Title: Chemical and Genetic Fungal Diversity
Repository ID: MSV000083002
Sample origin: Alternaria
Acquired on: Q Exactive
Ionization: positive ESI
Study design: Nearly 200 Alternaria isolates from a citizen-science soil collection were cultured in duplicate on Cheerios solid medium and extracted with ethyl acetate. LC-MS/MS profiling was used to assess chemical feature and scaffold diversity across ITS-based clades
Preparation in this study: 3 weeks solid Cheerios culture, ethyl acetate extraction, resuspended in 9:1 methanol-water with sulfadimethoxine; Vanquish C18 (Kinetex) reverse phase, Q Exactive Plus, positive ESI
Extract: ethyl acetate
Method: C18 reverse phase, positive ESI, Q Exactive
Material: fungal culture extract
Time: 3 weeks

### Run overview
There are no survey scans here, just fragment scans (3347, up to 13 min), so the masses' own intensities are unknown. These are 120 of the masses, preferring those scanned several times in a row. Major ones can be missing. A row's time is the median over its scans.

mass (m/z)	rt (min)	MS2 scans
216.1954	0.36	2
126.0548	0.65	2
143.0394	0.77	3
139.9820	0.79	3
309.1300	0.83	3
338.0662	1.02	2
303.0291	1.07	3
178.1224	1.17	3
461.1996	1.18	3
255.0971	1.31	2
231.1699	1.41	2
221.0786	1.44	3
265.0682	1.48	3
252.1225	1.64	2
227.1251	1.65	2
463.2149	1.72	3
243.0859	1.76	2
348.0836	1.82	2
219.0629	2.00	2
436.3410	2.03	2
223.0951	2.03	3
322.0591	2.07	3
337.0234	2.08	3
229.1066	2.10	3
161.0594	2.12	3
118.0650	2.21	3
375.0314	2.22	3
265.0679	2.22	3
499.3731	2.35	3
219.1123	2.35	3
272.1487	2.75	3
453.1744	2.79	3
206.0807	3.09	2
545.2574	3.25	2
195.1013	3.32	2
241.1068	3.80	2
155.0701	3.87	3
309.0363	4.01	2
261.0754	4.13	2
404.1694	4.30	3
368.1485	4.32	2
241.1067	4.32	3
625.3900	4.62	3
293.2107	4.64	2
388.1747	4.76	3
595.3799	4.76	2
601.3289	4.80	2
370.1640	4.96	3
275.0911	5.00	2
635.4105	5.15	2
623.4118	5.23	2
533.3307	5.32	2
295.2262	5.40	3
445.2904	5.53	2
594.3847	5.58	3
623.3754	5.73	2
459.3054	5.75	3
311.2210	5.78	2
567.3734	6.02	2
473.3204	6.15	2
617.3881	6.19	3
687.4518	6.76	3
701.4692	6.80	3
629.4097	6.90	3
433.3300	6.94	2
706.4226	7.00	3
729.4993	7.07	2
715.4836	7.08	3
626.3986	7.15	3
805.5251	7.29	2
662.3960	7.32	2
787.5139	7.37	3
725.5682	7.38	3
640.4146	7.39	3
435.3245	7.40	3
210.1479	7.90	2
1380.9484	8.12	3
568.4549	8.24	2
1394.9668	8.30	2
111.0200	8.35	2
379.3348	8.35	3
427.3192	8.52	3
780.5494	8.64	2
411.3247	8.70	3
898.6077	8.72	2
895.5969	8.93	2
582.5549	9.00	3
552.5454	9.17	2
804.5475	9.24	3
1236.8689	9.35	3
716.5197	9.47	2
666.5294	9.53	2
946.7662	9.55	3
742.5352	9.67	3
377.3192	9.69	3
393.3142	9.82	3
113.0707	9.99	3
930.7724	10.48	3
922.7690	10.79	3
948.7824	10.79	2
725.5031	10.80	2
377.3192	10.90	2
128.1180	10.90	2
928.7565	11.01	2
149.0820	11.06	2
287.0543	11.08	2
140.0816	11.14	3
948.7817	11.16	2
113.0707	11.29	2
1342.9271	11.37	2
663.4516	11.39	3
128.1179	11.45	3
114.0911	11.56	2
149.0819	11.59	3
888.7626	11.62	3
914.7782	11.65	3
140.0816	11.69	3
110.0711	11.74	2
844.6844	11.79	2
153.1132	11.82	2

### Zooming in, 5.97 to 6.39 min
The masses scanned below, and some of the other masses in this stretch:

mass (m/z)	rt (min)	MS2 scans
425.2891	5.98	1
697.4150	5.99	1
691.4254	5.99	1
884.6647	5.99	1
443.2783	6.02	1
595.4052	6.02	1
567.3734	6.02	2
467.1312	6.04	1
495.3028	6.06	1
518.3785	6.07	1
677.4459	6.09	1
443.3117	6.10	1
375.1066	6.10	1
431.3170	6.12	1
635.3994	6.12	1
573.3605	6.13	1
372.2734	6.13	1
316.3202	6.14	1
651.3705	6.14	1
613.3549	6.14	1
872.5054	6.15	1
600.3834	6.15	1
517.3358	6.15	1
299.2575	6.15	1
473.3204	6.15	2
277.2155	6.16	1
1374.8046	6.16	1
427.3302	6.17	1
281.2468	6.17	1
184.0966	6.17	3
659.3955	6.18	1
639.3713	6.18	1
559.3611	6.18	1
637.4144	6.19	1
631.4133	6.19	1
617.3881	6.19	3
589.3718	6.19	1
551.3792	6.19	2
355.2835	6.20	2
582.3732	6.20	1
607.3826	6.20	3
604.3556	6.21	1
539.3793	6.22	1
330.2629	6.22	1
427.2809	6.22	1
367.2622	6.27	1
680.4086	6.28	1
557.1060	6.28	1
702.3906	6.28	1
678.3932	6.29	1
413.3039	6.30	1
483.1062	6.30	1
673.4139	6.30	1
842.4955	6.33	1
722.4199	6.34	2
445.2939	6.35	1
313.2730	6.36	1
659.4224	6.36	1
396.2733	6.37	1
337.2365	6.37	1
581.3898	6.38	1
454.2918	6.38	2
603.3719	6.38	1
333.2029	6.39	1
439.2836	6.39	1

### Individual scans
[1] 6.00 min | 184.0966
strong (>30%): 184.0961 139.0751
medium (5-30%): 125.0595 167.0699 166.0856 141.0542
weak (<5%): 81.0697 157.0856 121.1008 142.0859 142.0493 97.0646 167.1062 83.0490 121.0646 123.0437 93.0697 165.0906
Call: Likely formula C9H13NO3 ([M+H]+, ion C9H14NO3+). Estimated probability 0.93.
Peak formulas, by exact mass: 81.0697 C6H9+; 83.0490 C5H7O+; 93.0697 C7H9+; 97.0646 C6H9O+; 121.0646 C8H9O+; 123.0437 C7H7O2+; 125.0595 C7H9O2+; 139.0751 C8H11O2+; 141.0542 C7H9O3+; 142.0493 C6H8NO3+; 142.0859 C7H12NO2+; 157.0856 C8H13O3+; 166.0856 C9H12NO2+; 167.0699 C9H11O3+; 184.0961 C9H14NO3+ (precursor)
Candidates for C9H13NO3 [M+H]+, with the chance of each: 3-Aipta, CC(=O)C1=C(O)C(C(C)C)NC1=O (0.20); none of these (0.80)

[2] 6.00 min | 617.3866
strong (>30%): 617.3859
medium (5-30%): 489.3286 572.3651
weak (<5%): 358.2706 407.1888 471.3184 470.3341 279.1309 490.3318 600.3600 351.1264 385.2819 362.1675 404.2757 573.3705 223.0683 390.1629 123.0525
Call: Likely formula C31H54N4O7 ([M+Na]+, ion C31H54N4NaO7+). Estimated probability 0.98.
Peak formulas, by exact mass: 279.1309 C12H20N2NaO4+; 351.1264 C13H20N4NaO6+; 362.1675 C16H25N3NaO5+; 385.2819 C22H38N2NaO2+; 407.1888 C17H28N4NaO6+; 470.3341 C26H45N3NaO3+; 572.3651 C30H51N3NaO6+; 600.3600 C31H51N3NaO7+; 617.3859 C31H54N4NaO7+ (precursor)

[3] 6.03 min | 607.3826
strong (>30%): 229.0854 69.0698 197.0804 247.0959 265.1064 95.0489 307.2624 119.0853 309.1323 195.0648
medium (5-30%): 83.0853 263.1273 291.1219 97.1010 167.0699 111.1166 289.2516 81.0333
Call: Best ion formula, uncertain: C34H55O9+. Estimated probability 0.81.
Peak formulas, by exact mass: 69.0698 C5H9+; 81.0333 C5H5O+; 83.0853 C6H11+; 95.0489 C6H7O+; 97.1010 C7H13+; 111.1166 C8H15+; 119.0853 C9H11+; 167.0699 C9H11O3+; 195.0648 C10H11O4+; 197.0804 C10H13O4+; 229.0854 C14H13O3+; 247.0959 C14H15O4+; 263.1273 C15H19O4+; 265.1064 C14H17O5+; 289.2516 C20H33O+; 291.1219 C16H19O5+; 307.2624 C20H35O2+; 309.1323 C16H21O6+

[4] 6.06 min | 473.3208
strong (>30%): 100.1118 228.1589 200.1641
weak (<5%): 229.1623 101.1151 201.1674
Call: The ion is C24H45N2O7+. Estimated probability 0.99. Class: Peptidomimetics.
Peak formulas, by exact mass: 100.1118 C6H14N+; 200.1641 C11H22NO2+; 228.1589 C12H22NO3+

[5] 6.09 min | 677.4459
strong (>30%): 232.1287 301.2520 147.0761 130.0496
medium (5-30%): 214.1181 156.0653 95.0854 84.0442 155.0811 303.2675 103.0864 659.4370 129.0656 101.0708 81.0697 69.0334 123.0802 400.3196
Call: Best ion formula, uncertain: C36H61N4O8+. Another ion of the same compound would help confirm this. Estimated probability 0.76.
Peak formulas, by exact mass: 69.0334 C4H5O+; 81.0697 C6H9+; 84.0442 C4H6NO+; 95.0854 C7H11+; 101.0708 C4H9N2O+; 103.0864 C4H11N2O+; 123.0802 C8H11O+; 129.0656 C5H9N2O2+; 130.0496 C5H8NO3+; 147.0761 C5H11N2O3+; 155.0811 C7H11N2O2+; 156.0653 C7H10NO3+; 214.1181 C9H16N3O3+; 232.1287 C9H18N3O4+; 301.2520 C21H33O+; 303.2675 C21H35O+; 400.3196 C26H42NO2+; 659.4370 C36H59N4O7+

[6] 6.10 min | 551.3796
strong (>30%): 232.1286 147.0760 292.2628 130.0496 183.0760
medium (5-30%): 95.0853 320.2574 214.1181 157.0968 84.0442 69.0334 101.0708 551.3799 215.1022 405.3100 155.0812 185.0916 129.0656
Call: Likely formula C29H50N4O6 ([M+H]+, ion C29H51N4O6+). Estimated probability 0.93.
Peak formulas, by exact mass: 69.0334 C4H5O+; 84.0442 C4H6NO+; 95.0853 C7H11+; 101.0708 C4H9N2O+; 129.0656 C5H9N2O2+; 130.0496 C5H8NO3+; 147.0760 C5H11N2O3+; 155.0812 C7H11N2O2+; 157.0968 C7H13N2O2+; 183.0760 C8H11N2O3+; 185.0916 C8H13N2O3+; 214.1181 C9H16N3O3+; 215.1022 C9H15N2O4+; 232.1286 C9H18N3O4+; 292.2628 C19H34NO+; 320.2574 C20H34NO2+; 405.3100 C24H41N2O3+; 551.3799 C29H51N4O6+ (precursor)

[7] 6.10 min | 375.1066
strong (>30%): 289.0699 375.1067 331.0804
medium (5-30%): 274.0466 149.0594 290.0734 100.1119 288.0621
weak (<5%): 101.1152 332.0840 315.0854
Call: Likely formula C19H18O8 ([M+H]+, ion C19H19O8+). Estimated probability 0.95.
Peak formulas, by exact mass: 149.0594 C9H9O2+; 274.0466 C14H10O6+•; 289.0699 C15H13O6+; 331.0804 C17H15O7+; 375.1067 C19H19O8+ (precursor)

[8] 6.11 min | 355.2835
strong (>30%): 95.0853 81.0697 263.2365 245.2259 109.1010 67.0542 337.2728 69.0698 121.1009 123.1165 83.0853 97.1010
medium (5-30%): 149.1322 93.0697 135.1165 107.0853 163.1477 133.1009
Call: The ion is C21H39O4+. Estimated probability 1.00.
Peak formulas, by exact mass: 67.0542 C5H7+; 69.0698 C5H9+; 81.0697 C6H9+; 83.0853 C6H11+; 93.0697 C7H9+; 95.0853 C7H11+; 97.1010 C7H13+; 107.0853 C8H11+; 109.1010 C8H13+; 121.1009 C9H13+; 123.1165 C9H15+; 133.1009 C10H13+; 135.1165 C10H15+; 149.1322 C11H17+; 163.1477 C12H19+; 245.2259 C18H29+; 263.2365 C18H31O+; 337.2728 C21H37O3+

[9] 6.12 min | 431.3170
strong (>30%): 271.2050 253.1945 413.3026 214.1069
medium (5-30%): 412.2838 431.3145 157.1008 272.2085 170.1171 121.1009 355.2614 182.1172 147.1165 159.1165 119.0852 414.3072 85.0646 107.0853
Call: Likely formula C27H42O4 ([M+H]+, ion C27H43O4+). Estimated probability 0.97. Class: Steroids and steroid derivatives.
Peak formulas, by exact mass: 85.0646 C5H9O+; 107.0853 C8H11+; 119.0852 C9H11+; 121.1009 C9H13+; 147.1165 C11H15+; 157.1008 C12H13+; 159.1165 C12H15+; 253.1945 C19H25+; 271.2050 C19H27O+; 355.2614 C24H35O2+; 413.3026 C27H41O3+; 431.3145 C27H43O4+ (precursor)

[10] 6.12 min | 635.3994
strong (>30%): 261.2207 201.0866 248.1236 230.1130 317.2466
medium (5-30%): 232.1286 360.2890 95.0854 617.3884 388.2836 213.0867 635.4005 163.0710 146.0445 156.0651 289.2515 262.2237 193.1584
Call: Best ion formula, uncertain: C33H55N4O8+. Another ion of the same compound would help confirm this. Estimated probability 0.81.
Peak formulas, by exact mass: 95.0854 C7H11+; 146.0445 C5H8NO4+; 156.0651 C7H10NO3+; 163.0710 C5H11N2O4+; 193.1584 C13H21O+; 201.0866 C8H13N2O4+; 213.0867 C9H13N2O4+; 230.1130 C9H16N3O4+; 232.1286 C9H18N3O4+; 248.1236 C9H18N3O5+; 261.2207 C18H29O+; 289.2515 C20H33O+; 317.2466 C21H33O2+; 360.2890 C23H38NO2+; 388.2836 C24H38NO3+; 617.3884 C33H53N4O7+; 635.4005 C33H55N4O8+ (precursor)

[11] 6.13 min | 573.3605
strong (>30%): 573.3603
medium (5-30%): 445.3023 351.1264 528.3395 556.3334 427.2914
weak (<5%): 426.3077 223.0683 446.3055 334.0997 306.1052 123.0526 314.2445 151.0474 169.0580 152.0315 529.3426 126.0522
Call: Elutes with scan 6, and the two masses fit one molecule, C29H50N4O6, as [M+H]+ there and [M+Na]+ here. The ion is then C29H50N4NaO6+.
Peak formulas, by exact mass: 123.0526 C4H8N2NaO+; 126.0522 C4H9NNaO2+; 151.0474 C5H8N2NaO2+; 152.0315 C5H7NNaO3+; 169.0580 C5H10N2NaO3+; 223.0683 C8H12N2NaO4+; 306.1052 C12H17N3NaO5+; 334.0997 C13H17N3NaO6+; 351.1264 C13H20N4NaO6+; 426.3077 C24H41N3NaO2+; 528.3395 C28H47N3NaO5+; 556.3334 C29H47N3NaO6+; 573.3603 C29H50N4NaO6+ (precursor)

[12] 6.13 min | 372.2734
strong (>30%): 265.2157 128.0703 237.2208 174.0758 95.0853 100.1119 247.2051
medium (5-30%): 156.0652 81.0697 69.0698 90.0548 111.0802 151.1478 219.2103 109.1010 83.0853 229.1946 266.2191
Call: Likely formula C20H37NO5 ([M+H]+, ion C20H38NO5+). Estimated probability 0.87.
Peak formulas, by exact mass: 69.0698 C5H9+; 81.0697 C6H9+; 83.0853 C6H11+; 90.0548 C3H8NO2+; 95.0853 C7H11+; 100.1119 C6H14N+; 109.1010 C8H13+; 111.0802 C7H11O+; 128.0703 C6H10NO2+; 151.1478 C11H19+; 156.0652 C7H10NO3+; 174.0758 C7H12NO4+; 219.2103 C16H27+; 229.1946 C17H25+; 237.2208 C16H29O+; 247.2051 C17H27O+; 265.2157 C17H29O2+

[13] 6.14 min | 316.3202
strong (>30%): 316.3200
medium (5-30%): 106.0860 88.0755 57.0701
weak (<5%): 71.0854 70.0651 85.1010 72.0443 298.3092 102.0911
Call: The ion is C19H42NO2+. Estimated probability 1.00.
Peak formulas, by exact mass: 57.0701 C4H9+; 71.0854 C5H11+; 85.1010 C6H13+; 316.3200 C19H42NO2+ (precursor)

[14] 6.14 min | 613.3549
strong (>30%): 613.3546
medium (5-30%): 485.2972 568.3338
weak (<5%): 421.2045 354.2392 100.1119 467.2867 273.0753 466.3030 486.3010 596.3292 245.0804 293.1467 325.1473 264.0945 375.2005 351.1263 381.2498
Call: Likely formula C31H50N4O7 ([M+Na]+, ion C31H50N4NaO7+). Another ion of the same compound would help confirm this. Estimated probability 0.75.
Peak formulas, by exact mass: 100.1119 C6H14N+; 245.0804 C14H13O4+; 264.0945 C10H15N3NaO4+; 293.1467 C13H22N2NaO4+; 325.1473 C12H22N4NaO5+; 351.1263 C13H20N4NaO6+; 421.2045 C18H30N4NaO6+; 466.3030 C26H41N3NaO3+; 568.3338 C30H47N3NaO6+; 596.3292 C31H47N3NaO7+; 613.3546 C31H50N4NaO7+ (precursor)

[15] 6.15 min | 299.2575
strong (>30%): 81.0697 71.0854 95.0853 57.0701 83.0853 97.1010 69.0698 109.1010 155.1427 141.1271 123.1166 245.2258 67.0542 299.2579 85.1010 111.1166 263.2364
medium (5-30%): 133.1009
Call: Likely formula C18H34O3 ([M+H]+, ion C18H35O3+). Estimated probability 0.84. Class: Fatty Acyls.
Peak formulas, by exact mass: 57.0701 C4H9+; 67.0542 C5H7+; 69.0698 C5H9+; 71.0854 C5H11+; 81.0697 C6H9+; 83.0853 C6H11+; 85.1010 C6H13+; 95.0853 C7H11+; 97.1010 C7H13+; 109.1010 C8H13+; 111.1166 C8H15+; 123.1166 C9H15+; 133.1009 C10H13+; 141.1271 C9H17O+; 155.1427 C10H19O+; 245.2258 C18H29+; 263.2364 C18H31O+; 299.2579 C18H35O3+ (precursor)
Candidates for C18H34O3 [M+H]+, with the chance of each: 9-Oxooctadecanoic acid, CCCCCCCCCC(=O)CCCCCCCC(=O)O (0.46); 10-Oxooctadecanoic acid, CCCCCCCCC(=O)CCCCCCCCC(=O)O (0.05); FA 18:1+1O, CCCCCCCCC1OC1CCCCCCCC(=O)O (0.04); none of these (0.45)

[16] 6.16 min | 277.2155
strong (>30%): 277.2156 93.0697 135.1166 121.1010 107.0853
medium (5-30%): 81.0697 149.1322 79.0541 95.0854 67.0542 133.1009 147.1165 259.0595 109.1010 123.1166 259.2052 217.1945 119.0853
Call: The ion is C18H29O2+. Estimated probability 1.00.
Peak formulas, by exact mass: 67.0542 C5H7+; 79.0541 C6H7+; 81.0697 C6H9+; 93.0697 C7H9+; 95.0854 C7H11+; 107.0853 C8H11+; 109.1010 C8H13+; 119.0853 C9H11+; 121.1010 C9H13+; 123.1166 C9H15+; 133.1009 C10H13+; 135.1166 C10H15+; 147.1165 C11H15+; 149.1322 C11H17+; 217.1945 C16H25+; 259.2052 C18H27O+; 277.2156 C18H29O2+ (precursor)

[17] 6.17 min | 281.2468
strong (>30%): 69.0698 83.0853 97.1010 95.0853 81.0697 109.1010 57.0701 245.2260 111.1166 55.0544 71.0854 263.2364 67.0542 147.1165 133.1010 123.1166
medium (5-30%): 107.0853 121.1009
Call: The ion is C18H33O2+. Estimated probability 1.00. Class: Fatty Acyls.
Peak formulas, by exact mass: 55.0544 C4H7+; 57.0701 C4H9+; 67.0542 C5H7+; 69.0698 C5H9+; 71.0854 C5H11+; 81.0697 C6H9+; 83.0853 C6H11+; 95.0853 C7H11+; 97.1010 C7H13+; 107.0853 C8H11+; 109.1010 C8H13+; 111.1166 C8H15+; 121.1009 C9H13+; 123.1166 C9H15+; 133.1010 C10H13+; 147.1165 C11H15+; 245.2260 C18H29+; 263.2364 C18H31O+

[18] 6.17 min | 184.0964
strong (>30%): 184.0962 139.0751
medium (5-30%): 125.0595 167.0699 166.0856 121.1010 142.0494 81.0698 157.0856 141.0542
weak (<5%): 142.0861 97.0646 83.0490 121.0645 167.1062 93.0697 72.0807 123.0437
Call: Likely formula C9H13NO3 ([M+H]+, ion C9H14NO3+). Estimated probability 0.93.
Peak formulas, by exact mass: 72.0807 C4H10N+; 81.0698 C6H9+; 83.0490 C5H7O+; 93.0697 C7H9+; 97.0646 C6H9O+; 121.0645 C8H9O+; 123.0437 C7H7O2+; 125.0595 C7H9O2+; 139.0751 C8H11O2+; 141.0542 C7H9O3+; 142.0494 C6H8NO3+; 142.0861 C7H12NO2+; 157.0856 C8H13O3+; 166.0856 C9H12NO2+; 167.0699 C9H11O3+; 184.0962 C9H14NO3+ (precursor)
Candidates for C9H13NO3 [M+H]+, with the chance of each: 3-Aipta, CC(=O)C1=C(O)C(C(C)C)NC1=O (0.20); none of these (0.80)

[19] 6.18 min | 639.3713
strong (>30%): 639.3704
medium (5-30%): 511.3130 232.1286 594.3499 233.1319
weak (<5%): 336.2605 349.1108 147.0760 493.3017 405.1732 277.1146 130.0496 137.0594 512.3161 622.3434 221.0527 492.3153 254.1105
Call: Comes out with scan 2, and together they fit one molecule, C31H54N4O7, as [M+Na]+ there and [M+2Na-H]+ here. Going by this scan only: Likely formula C33H52N4O7 ([M+Na]+, ion C33H52N4NaO7+). Another ion of the same compound would help confirm this. Estimated probability 0.90.
Peak formulas, by exact mass: 130.0496 C5H8NO3+; 137.0594 C8H9O2+; 147.0760 C5H11N2O3+; 221.0527 C8H10N2NaO4+; 232.1286 C9H18N3O4+; 254.1105 C9H17N3NaO4+; 336.2605 C17H35N3NaO2+; 349.1108 C13H18N4NaO6+; 405.1732 C17H26N4NaO6+; 492.3153 C25H45N2NaO6+•; 594.3499 C32H49N3NaO6+; 622.3434 C33H49N3NaO7+; 639.3704 C33H52N4NaO7+ (precursor)

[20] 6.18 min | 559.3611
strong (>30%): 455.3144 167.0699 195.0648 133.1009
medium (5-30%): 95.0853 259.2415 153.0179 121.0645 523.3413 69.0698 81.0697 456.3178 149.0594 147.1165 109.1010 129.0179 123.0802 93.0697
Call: Best ion formula, uncertain: C33H51O7+. Estimated probability 0.83.
Peak formulas, by exact mass: 69.0698 C5H9+; 81.0697 C6H9+; 93.0697 C7H9+; 95.0853 C7H11+; 109.1010 C8H13+; 121.0645 C8H9O+; 123.0802 C8H11O+; 129.0179 C5H5O4+; 133.1009 C10H13+; 147.1165 C11H15+; 149.0594 C9H9O2+; 153.0179 C7H5O4+; 167.0699 C9H11O3+; 195.0648 C10H11O4+; 259.2415 C19H31+; 455.3144 C29H43O4+; 523.3413 C33H47O5+

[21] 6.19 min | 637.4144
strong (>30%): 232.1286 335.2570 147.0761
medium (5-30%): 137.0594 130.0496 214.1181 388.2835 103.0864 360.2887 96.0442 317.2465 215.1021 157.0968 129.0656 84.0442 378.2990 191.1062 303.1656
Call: Best ion formula, uncertain: C33H57N4O8+. Another ion of the same compound would help confirm this. Estimated probability 0.66.
Peak formulas, by exact mass: 84.0442 C4H6NO+; 96.0442 C5H6NO+; 103.0864 C4H11N2O+; 129.0656 C5H9N2O2+; 130.0496 C5H8NO3+; 137.0594 C8H9O2+; 147.0761 C5H11N2O3+; 157.0968 C7H13N2O2+; 191.1062 C12H15O2+; 214.1181 C9H16N3O3+; 215.1021 C9H15N2O4+; 232.1286 C9H18N3O4+; 303.1656 C12H23N4O5+; 317.2465 C21H33O2+; 335.2570 C21H35O3+; 360.2887 C23H38NO2+; 378.2990 C23H40NO3+; 388.2835 C24H38NO3+

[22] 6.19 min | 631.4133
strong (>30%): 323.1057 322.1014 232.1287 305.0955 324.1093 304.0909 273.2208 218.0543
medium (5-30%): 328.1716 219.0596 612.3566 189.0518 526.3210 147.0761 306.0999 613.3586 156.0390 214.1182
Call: Small ions: 147.0761 C5H11N2O3+. No confident formula. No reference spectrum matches.

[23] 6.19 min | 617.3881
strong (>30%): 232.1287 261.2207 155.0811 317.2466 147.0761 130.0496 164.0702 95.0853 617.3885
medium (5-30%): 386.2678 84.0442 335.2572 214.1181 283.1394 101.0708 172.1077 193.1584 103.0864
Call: Likely formula C33H52N4O7 ([M+H]+, ion C33H53N4O7+). Estimated probability 0.97.
Peak formulas, by exact mass: 84.0442 C4H6NO+; 95.0853 C7H11+; 101.0708 C4H9N2O+; 103.0864 C4H11N2O+; 130.0496 C5H8NO3+; 147.0761 C5H11N2O3+; 155.0811 C7H11N2O2+; 164.0702 C9H10NO2+; 172.1077 C7H14N3O2+; 193.1584 C13H21O+; 214.1181 C9H16N3O3+; 232.1287 C9H18N3O4+; 261.2207 C18H29O+; 283.1394 C12H19N4O4+; 317.2466 C21H33O2+; 335.2572 C21H35O3+; 386.2678 C24H36NO3+; 617.3885 C33H53N4O7+ (precursor)

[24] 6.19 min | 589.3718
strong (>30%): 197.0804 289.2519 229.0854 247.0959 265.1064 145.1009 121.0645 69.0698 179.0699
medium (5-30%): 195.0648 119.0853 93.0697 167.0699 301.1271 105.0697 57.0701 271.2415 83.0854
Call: The ion is C34H53O8+. Estimated probability 0.99.
Peak formulas, by exact mass: 57.0701 C4H9+; 69.0698 C5H9+; 83.0854 C6H11+; 93.0697 C7H9+; 105.0697 C8H9+; 119.0853 C9H11+; 121.0645 C8H9O+; 145.1009 C11H13+; 167.0699 C9H11O3+; 179.0699 C10H11O3+; 195.0648 C10H11O4+; 197.0804 C10H13O4+; 229.0854 C14H13O3+; 247.0959 C14H15O4+; 265.1064 C14H17O5+; 271.2415 C20H31+; 289.2519 C20H33O+; 301.1271 C14H21O7+

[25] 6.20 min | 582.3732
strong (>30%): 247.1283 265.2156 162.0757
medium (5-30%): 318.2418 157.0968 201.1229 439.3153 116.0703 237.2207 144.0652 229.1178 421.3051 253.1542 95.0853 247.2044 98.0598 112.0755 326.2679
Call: Likely formula C30H51N3O8 ([M+H]+, ion C30H52N3O8+). Estimated probability 0.97. Class: Peptidomimetics.
Peak formulas, by exact mass: 95.0853 C7H11+; 98.0598 C5H8NO+; 112.0755 C6H10NO+; 116.0703 C5H10NO2+; 144.0652 C6H10NO3+; 157.0968 C7H13N2O2+; 162.0757 C6H12NO4+; 201.1229 C9H17N2O3+; 229.1178 C10H17N2O4+; 237.2207 C16H29O+; 247.1283 C10H19N2O5+; 247.2044 C17H27O+; 253.1542 C13H21N2O3+; 265.2156 C17H29O2+; 318.2418 C20H32NO2+; 326.2679 C19H36NO3+; 421.3051 C24H41N2O4+; 439.3153 C24H43N2O5+

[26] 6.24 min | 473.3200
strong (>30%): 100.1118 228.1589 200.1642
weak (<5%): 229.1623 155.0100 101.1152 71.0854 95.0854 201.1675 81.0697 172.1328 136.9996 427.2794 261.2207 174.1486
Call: The ion is C24H45N2O7+. Estimated probability 0.99. Class: Peptidomimetics.
Peak formulas, by exact mass: 100.1118 C6H14N+; 200.1642 C11H22NO2+; 228.1589 C12H22NO3+

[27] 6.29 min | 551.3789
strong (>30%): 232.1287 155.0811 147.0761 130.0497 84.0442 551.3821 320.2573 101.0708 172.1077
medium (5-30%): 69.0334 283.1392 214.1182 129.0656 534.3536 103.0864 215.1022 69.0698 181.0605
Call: Likely formula C29H50N4O6 ([M+H]+, ion C29H51N4O6+). Estimated probability 0.90.
Peak formulas, by exact mass: 69.0334 C4H5O+; 69.0698 C5H9+; 84.0442 C4H6NO+; 101.0708 C4H9N2O+; 103.0864 C4H11N2O+; 129.0656 C5H9N2O2+; 130.0497 C5H8NO3+; 147.0761 C5H11N2O3+; 155.0811 C7H11N2O2+; 172.1077 C7H14N3O2+; 181.0605 C8H9N2O3+; 214.1182 C9H16N3O3+; 215.1022 C9H15N2O4+; 232.1287 C9H18N3O4+; 283.1392 C12H19N4O4+; 320.2573 C20H34NO2+; 534.3536 C29H48N3O6+; 551.3821 C29H51N4O6+ (precursor)

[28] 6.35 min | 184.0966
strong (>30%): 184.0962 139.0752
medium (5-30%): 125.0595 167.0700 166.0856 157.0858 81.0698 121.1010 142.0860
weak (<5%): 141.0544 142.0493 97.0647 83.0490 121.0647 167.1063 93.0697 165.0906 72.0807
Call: Likely formula C9H13NO3 ([M+H]+, ion C9H14NO3+). Estimated probability 0.93.
Peak formulas, by exact mass: 72.0807 C4H10N+; 81.0698 C6H9+; 83.0490 C5H7O+; 93.0697 C7H9+; 97.0647 C6H9O+; 121.0647 C8H9O+; 125.0595 C7H9O2+; 139.0752 C8H11O2+; 141.0544 C7H9O3+; 142.0493 C6H8NO3+; 142.0860 C7H12NO2+; 157.0858 C8H13O3+; 166.0856 C9H12NO2+; 167.0700 C9H11O3+; 184.0962 C9H14NO3+ (precursor)
Candidates for C9H13NO3 [M+H]+, with the chance of each: 3-Aipta, CC(=O)C1=C(O)C(C(C)C)NC1=O (0.20); none of these (0.80)

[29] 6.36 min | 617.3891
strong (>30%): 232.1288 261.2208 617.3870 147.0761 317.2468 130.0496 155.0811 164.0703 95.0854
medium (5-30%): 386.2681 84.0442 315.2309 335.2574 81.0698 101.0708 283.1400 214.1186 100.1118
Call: Likely formula C33H52N4O7 ([M+H]+, ion C33H53N4O7+). Estimated probability 0.96.
Peak formulas, by exact mass: 81.0698 C6H9+; 84.0442 C4H6NO+; 95.0854 C7H11+; 100.1118 C6H14N+; 101.0708 C4H9N2O+; 130.0496 C5H8NO3+; 147.0761 C5H11N2O3+; 155.0811 C7H11N2O2+; 164.0703 C9H10NO2+; 214.1186 C9H16N3O3+; 232.1288 C9H18N3O4+; 261.2208 C18H29O+; 283.1400 C12H19N4O4+; 315.2309 C21H31O2+; 317.2468 C21H33O2+; 335.2574 C21H35O3+; 386.2681 C24H36NO3+; 617.3870 C33H53N4O7+ (precursor)

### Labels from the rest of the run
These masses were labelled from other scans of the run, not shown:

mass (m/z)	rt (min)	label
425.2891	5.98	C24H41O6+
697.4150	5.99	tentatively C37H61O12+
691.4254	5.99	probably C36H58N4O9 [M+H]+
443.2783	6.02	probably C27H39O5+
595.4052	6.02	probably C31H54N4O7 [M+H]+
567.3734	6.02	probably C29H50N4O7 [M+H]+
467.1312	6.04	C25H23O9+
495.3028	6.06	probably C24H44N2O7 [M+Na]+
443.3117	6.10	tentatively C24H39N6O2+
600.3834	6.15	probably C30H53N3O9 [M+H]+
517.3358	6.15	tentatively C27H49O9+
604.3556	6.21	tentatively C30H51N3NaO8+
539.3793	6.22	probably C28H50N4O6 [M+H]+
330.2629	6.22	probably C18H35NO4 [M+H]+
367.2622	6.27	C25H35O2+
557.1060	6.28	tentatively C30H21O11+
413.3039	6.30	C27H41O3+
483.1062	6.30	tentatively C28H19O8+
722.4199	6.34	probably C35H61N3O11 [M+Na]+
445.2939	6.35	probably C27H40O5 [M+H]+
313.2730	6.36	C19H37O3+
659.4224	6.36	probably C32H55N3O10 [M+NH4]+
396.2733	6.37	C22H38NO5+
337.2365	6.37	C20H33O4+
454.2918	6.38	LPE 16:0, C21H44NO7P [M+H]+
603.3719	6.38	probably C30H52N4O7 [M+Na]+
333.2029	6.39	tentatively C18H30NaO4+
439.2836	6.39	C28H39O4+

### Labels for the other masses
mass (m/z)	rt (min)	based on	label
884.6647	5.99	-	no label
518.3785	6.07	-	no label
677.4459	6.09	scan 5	tentatively C36H61N4O8+
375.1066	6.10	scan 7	probably C19H18O8 [M+H]+
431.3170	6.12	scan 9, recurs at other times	probably C27H42O4 [M+H]+ (perhaps background, or a peak's tail)
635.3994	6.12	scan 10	tentatively C33H55N4O8+
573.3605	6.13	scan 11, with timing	probably [M+Na]+ of the molecule that gives 551.3792 (C29H50N4O6)
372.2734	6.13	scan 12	probably C20H37NO5 [M+H]+
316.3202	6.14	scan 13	C19H42NO2+
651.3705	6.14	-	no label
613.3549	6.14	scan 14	probably C31H50N4O7 [M+Na]+
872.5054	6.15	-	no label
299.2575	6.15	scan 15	probably C18H34O3 [M+H]+
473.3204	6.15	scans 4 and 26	C24H45N2O7+
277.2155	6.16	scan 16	C18H29O2+
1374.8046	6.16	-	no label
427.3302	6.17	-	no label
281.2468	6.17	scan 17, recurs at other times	C18H33O2+ (perhaps background, or a peak's tail)
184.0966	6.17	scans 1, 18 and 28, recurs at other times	probably C9H13NO3 [M+H]+ (perhaps background, or a peak's tail)
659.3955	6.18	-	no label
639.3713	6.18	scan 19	probably C33H52N4O7 [M+Na]+
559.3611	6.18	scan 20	tentatively C33H51O7+
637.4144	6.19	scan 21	tentatively C33H57N4O8+
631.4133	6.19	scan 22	no label
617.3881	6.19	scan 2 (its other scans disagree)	probably C31H54N4O7 [M+Na]+
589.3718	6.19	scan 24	C34H53O8+
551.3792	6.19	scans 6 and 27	probably C29H50N4O6 [M+H]+
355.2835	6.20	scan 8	C21H39O4+
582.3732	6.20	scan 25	probably C30H51N3O8 [M+H]+
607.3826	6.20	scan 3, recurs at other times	tentatively C34H55O9+ (perhaps background, or a peak's tail)
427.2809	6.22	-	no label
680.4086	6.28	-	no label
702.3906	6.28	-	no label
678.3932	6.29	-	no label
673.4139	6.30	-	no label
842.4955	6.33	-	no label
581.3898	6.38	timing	probably [M+H]+ of the molecule that gives 603.3719 (C30H52N4O7)

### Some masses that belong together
- At 6.19 min, 2 masses probably come from one molecule, C29H50N4O6: 551.3792 [M+H]+ and 573.3605 [M+Na]+.
- At 6.38 min, 2 masses probably come from one molecule, C30H52N4O7: 603.3719 [M+Na]+ and 581.3898 [M+H]+.